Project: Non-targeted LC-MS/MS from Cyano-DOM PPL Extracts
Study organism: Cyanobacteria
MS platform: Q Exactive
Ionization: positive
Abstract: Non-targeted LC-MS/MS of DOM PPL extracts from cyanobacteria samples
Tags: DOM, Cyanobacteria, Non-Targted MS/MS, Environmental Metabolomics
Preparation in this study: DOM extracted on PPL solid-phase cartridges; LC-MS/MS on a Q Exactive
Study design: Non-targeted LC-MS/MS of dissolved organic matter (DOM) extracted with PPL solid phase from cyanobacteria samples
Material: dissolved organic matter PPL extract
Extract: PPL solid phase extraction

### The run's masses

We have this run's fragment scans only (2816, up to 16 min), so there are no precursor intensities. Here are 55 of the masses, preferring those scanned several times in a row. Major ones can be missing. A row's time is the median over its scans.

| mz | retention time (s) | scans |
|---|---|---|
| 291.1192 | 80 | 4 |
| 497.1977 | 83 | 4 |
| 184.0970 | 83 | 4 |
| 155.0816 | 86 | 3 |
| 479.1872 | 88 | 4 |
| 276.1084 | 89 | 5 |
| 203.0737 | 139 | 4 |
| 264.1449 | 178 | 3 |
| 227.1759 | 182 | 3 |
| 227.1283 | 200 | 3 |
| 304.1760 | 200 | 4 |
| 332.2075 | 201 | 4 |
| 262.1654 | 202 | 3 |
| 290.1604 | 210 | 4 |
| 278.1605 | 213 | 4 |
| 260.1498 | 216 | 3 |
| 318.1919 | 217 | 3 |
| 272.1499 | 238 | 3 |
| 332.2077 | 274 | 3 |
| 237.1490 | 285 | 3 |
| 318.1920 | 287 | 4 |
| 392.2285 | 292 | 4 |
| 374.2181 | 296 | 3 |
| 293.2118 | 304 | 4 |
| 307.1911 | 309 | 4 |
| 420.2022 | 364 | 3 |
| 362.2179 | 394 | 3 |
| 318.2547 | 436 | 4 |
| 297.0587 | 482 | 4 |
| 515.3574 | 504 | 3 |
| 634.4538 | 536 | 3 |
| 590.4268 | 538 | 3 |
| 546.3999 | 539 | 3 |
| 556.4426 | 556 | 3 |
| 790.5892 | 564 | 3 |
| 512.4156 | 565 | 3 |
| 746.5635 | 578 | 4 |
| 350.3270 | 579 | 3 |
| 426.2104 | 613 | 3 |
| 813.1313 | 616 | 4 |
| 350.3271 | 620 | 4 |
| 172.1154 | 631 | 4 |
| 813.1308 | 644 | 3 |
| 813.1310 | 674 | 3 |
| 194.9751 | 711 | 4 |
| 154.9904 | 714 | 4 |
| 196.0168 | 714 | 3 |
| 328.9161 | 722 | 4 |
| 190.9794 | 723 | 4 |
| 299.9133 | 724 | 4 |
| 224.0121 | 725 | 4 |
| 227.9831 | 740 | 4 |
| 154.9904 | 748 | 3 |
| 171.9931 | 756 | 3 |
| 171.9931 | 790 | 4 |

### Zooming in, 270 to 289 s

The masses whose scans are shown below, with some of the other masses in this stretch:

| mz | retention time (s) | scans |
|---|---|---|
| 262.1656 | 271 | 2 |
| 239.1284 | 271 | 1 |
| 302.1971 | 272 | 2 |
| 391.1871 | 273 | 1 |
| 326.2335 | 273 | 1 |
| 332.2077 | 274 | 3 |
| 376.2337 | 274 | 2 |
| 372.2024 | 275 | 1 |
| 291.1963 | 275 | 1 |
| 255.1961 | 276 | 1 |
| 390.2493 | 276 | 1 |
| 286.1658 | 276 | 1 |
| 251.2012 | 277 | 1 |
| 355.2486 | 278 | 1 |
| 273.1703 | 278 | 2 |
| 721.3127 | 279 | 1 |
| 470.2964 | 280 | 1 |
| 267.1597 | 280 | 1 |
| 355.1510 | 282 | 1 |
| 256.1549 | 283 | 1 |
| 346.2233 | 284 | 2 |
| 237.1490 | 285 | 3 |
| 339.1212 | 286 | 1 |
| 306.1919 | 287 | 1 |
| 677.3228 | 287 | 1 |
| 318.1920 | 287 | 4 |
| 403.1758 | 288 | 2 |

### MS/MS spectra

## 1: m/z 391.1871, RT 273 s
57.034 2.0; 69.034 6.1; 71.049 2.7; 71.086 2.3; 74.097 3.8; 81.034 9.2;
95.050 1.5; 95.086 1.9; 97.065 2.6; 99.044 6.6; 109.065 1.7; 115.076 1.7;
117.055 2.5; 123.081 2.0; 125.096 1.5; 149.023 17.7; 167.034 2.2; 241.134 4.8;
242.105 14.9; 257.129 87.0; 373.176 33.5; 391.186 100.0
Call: Likely formula C20H26N2O6 ([M+H]+, ion C20H27N2O6+). Confidence 0.88.
Assigned peaks: m/z 69.034 C4H5O+ | m/z 74.097 C4H12N+ | m/z 81.034 C5H5O+ | m/z 99.044 C5H7O2+ | m/z 149.023 C8H5O3+ | m/z 241.134 C15H17N2O+ | m/z 242.105 C14H14N2O2+• | m/z 257.129 C15H17N2O2+ | m/z 373.176 C20H25N2O5+ | m/z 391.186 C20H27N2O6+ (precursor)

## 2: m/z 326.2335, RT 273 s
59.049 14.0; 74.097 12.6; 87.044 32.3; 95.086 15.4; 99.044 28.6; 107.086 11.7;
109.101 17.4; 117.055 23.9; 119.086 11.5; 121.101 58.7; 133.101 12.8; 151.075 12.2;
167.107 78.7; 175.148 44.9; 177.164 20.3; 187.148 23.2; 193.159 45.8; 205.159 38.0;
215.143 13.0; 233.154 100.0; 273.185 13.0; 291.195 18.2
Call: The ion is C18H32NO4+. Confidence 0.94.
Assigned peaks: m/z 59.049 C3H7O+ | m/z 87.044 C4H7O2+ | m/z 95.086 C7H11+ | m/z 99.044 C5H7O2+ | m/z 107.086 C8H11+ | m/z 109.101 C8H13+ | m/z 117.055 C5H9O3+ | m/z 119.086 C9H11+ | m/z 121.101 C9H13+ | m/z 133.101 C10H13+ | m/z 151.075 C9H11O2+ | m/z 167.107 C10H15O2+ | m/z 175.148 C13H19+ | m/z 177.164 C13H21+ | m/z 193.159 C13H21O+ | m/z 205.159 C14H21O+ | m/z 215.143 C15H19O+ | m/z 233.154 C15H21O2+ | m/z 273.185 C18H25O2+ | m/z 291.195 C18H27O3+

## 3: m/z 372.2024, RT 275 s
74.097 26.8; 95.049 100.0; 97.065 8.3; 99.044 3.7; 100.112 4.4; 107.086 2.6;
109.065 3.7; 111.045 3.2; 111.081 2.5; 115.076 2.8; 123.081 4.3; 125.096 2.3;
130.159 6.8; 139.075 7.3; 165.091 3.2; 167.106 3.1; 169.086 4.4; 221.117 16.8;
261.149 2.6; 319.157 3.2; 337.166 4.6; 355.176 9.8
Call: The ion is C18H30NO7+. Confidence 0.99.
Assigned peaks: m/z 95.049 C6H7O+ | m/z 97.065 C6H9O+ | m/z 123.081 C8H11O+ | m/z 139.075 C8H11O2+ | m/z 169.086 C9H13O3+ | m/z 221.117 C13H17O3+ | m/z 337.166 C18H25O6+ | m/z 355.176 C18H27O7+

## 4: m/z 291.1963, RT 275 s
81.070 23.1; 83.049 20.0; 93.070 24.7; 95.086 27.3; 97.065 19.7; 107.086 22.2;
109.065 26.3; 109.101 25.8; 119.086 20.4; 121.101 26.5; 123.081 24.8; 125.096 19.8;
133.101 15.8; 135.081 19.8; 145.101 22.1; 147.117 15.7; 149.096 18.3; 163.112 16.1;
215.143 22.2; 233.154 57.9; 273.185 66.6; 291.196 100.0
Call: The ion is C18H27O3+. Confidence 1.00.
Assigned peaks: m/z 81.070 C6H9+ | m/z 83.049 C5H7O+ | m/z 93.070 C7H9+ | m/z 95.086 C7H11+ | m/z 97.065 C6H9O+ | m/z 107.086 C8H11+ | m/z 109.065 C7H9O+ | m/z 109.101 C8H13+ | m/z 119.086 C9H11+ | m/z 121.101 C9H13+ | m/z 123.081 C8H11O+ | m/z 125.096 C8H13O+ | m/z 133.101 C10H13+ | m/z 135.081 C9H11O+ | m/z 145.101 C11H13+ | m/z 147.117 C11H15+ | m/z 149.096 C10H13O+ | m/z 163.112 C11H15O+ | m/z 215.143 C15H19O+ | m/z 233.154 C15H21O2+ | m/z 273.185 C18H25O2+ | m/z 291.196 C18H27O3+ (precursor)

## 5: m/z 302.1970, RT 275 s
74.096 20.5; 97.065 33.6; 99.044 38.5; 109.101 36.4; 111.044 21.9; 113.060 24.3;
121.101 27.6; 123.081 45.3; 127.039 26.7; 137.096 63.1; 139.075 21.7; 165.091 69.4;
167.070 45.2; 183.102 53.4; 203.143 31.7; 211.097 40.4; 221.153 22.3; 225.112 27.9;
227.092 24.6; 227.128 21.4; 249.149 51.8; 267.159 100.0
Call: The ion is C15H28NO5+. Confidence 1.00.
Assigned peaks: m/z 97.065 C6H9O+ | m/z 99.044 C5H7O2+ | m/z 109.101 C8H13+ | m/z 111.044 C6H7O2+ | m/z 113.060 C6H9O2+ | m/z 121.101 C9H13+ | m/z 123.081 C8H11O+ | m/z 127.039 C6H7O3+ | m/z 137.096 C9H13O+ | m/z 139.075 C8H11O2+ | m/z 165.091 C10H13O2+ | m/z 183.102 C10H15O3+ | m/z 203.143 C14H19O+ | m/z 221.153 C14H21O2+ | m/z 225.112 C12H17O4+ | m/z 227.128 C12H19O4+ | m/z 249.149 C15H21O3+ | m/z 267.159 C15H23O4+

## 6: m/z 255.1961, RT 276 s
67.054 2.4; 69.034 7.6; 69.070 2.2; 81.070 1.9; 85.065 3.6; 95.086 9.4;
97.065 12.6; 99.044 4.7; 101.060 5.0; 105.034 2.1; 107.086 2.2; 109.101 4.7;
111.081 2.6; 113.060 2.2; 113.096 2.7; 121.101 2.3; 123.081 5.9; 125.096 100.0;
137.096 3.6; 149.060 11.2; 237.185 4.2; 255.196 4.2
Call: The ion is C15H27O3+. Confidence 1.00.
Assigned peaks: m/z 69.034 C4H5O+ | m/z 95.086 C7H11+ | m/z 97.065 C6H9O+ | m/z 99.044 C5H7O2+ | m/z 101.060 C5H9O2+ | m/z 109.101 C8H13+ | m/z 123.081 C8H11O+ | m/z 125.096 C8H13O+ | m/z 237.185 C15H25O2+ | m/z 255.196 C15H27O3+ (precursor)

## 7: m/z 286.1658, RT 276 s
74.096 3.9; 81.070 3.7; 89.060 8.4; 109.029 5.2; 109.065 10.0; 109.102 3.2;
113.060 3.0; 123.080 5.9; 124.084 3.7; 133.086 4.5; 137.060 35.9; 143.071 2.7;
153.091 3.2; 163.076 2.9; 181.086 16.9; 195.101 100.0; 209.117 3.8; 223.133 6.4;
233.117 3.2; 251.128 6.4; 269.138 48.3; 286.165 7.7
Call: Likely formula C14H20O5 ([M+NH4]+, ion C14H24NO5+). Confidence 0.95.
Assigned peaks: m/z 89.060 C4H9O2+ | m/z 109.029 C6H5O2+ | m/z 109.065 C7H9O+ | m/z 123.080 C8H11O+ | m/z 133.086 C6H13O3+ | m/z 137.060 C8H9O2+ | m/z 181.086 C10H13O3+ | m/z 195.101 C11H15O3+ | m/z 223.133 C13H19O3+ | m/z 251.128 C14H19O4+ | m/z 269.138 C14H21O5+ | m/z 286.165 C14H24NO5+ (precursor)

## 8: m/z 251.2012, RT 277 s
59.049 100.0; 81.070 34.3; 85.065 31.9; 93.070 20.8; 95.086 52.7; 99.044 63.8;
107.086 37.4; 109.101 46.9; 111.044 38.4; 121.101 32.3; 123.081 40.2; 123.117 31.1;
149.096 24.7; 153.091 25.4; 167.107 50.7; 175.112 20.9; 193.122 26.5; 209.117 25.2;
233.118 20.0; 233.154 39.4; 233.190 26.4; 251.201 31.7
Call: The ion is C16H27O2+. Confidence 1.00.
Assigned peaks: m/z 59.049 C3H7O+ | m/z 81.070 C6H9+ | m/z 85.065 C5H9O+ | m/z 93.070 C7H9+ | m/z 95.086 C7H11+ | m/z 99.044 C5H7O2+ | m/z 107.086 C8H11+ | m/z 109.101 C8H13+ | m/z 111.044 C6H7O2+ | m/z 121.101 C9H13+ | m/z 123.081 C8H11O+ | m/z 123.117 C9H15+ | m/z 149.096 C10H13O+ | m/z 153.091 C9H13O2+ | m/z 167.107 C10H15O2+ | m/z 193.122 C12H17O2+ | m/z 233.190 C16H25O+ | m/z 251.201 C16H27O2+ (precursor)

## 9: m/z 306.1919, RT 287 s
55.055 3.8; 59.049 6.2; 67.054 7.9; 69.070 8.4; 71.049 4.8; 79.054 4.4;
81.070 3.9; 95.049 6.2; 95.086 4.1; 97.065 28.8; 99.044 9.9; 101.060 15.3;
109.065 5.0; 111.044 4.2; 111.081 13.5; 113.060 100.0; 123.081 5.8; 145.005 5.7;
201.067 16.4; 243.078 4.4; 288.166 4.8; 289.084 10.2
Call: Likely formula C14H24O6 ([M+NH4]+, ion C14H28NO6+). Confidence 0.80.
Assigned peaks: m/z 59.049 C3H7O+ | m/z 67.054 C5H7+ | m/z 69.070 C5H9+ | m/z 71.049 C4H7O+ | m/z 79.054 C6H7+ | m/z 95.049 C6H7O+ | m/z 95.086 C7H11+ | m/z 97.065 C6H9O+ | m/z 99.044 C5H7O2+ | m/z 101.060 C5H9O2+ | m/z 109.065 C7H9O+ | m/z 111.044 C6H7O2+ | m/z 111.081 C7H11O+ | m/z 113.060 C6H9O2+ | m/z 123.081 C8H11O+

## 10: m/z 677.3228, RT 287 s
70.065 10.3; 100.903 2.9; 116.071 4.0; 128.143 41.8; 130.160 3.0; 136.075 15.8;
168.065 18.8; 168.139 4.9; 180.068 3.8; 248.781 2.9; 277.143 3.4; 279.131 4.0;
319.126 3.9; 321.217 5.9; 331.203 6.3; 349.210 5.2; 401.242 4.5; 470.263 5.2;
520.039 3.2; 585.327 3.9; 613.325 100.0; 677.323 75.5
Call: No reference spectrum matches. Formula: undetermined. Fragments with one fitting formula: 128.143 C8H18N+, 70.065 C4H8N+.

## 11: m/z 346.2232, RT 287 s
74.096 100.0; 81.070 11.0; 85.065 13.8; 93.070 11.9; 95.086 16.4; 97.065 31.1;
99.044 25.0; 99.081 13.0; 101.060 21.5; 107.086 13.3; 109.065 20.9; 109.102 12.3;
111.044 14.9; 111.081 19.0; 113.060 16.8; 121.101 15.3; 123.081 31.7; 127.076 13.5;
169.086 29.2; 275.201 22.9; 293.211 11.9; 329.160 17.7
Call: Ion formula probably C17H32NO6+. This scan alone may not settle the call. Confidence 0.78.
Assigned peaks: m/z 81.070 C6H9+ | m/z 85.065 C5H9O+ | m/z 93.070 C7H9+ | m/z 95.086 C7H11+ | m/z 97.065 C6H9O+ | m/z 99.044 C5H7O2+ | m/z 99.081 C6H11O+ | m/z 101.060 C5H9O2+ | m/z 107.086 C8H11+ | m/z 109.065 C7H9O+ | m/z 109.102 C8H13+ | m/z 111.044 C6H7O2+ | m/z 111.081 C7H11O+ | m/z 113.060 C6H9O2+ | m/z 121.101 C9H13+ | m/z 123.081 C8H11O+ | m/z 127.076 C7H11O2+ | m/z 169.086 C9H13O3+

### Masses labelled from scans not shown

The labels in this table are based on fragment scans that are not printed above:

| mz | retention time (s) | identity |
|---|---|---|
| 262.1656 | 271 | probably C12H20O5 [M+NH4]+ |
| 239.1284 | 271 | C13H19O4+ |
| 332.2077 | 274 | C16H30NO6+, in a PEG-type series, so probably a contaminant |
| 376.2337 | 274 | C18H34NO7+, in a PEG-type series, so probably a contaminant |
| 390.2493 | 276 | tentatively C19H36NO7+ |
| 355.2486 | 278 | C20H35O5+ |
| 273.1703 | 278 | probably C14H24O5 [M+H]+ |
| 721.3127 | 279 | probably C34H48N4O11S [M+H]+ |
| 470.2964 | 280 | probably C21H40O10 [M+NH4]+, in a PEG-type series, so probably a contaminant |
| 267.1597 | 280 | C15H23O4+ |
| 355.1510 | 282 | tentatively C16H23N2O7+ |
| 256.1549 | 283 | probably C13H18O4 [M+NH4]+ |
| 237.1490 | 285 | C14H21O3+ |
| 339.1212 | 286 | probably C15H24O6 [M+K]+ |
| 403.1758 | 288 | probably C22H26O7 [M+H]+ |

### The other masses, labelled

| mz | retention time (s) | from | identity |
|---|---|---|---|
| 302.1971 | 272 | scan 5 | C15H28NO5+ |
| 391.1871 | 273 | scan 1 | probably C20H26N2O6 [M+H]+ |
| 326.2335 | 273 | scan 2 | C18H32NO4+ |
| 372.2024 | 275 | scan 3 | C18H30NO7+ |
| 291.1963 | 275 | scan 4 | C18H27O3+ |
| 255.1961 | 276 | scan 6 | C15H27O3+ |
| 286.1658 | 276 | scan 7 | probably C14H20O5 [M+NH4]+ |
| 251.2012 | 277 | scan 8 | C16H27O2+ |
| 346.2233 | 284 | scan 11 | tentatively C17H32NO6+ |
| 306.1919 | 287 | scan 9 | probably C14H24O6 [M+NH4]+ |
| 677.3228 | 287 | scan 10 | unknown |
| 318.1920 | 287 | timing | probably [M+NH4]+ of the molecule that gives 339.1212 (C15H24O6) |

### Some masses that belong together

- At 286 s, 2 masses probably come from one molecule, C15H24O6: 339.1212 [M+K]+ and 318.1920 [M+NH4]+.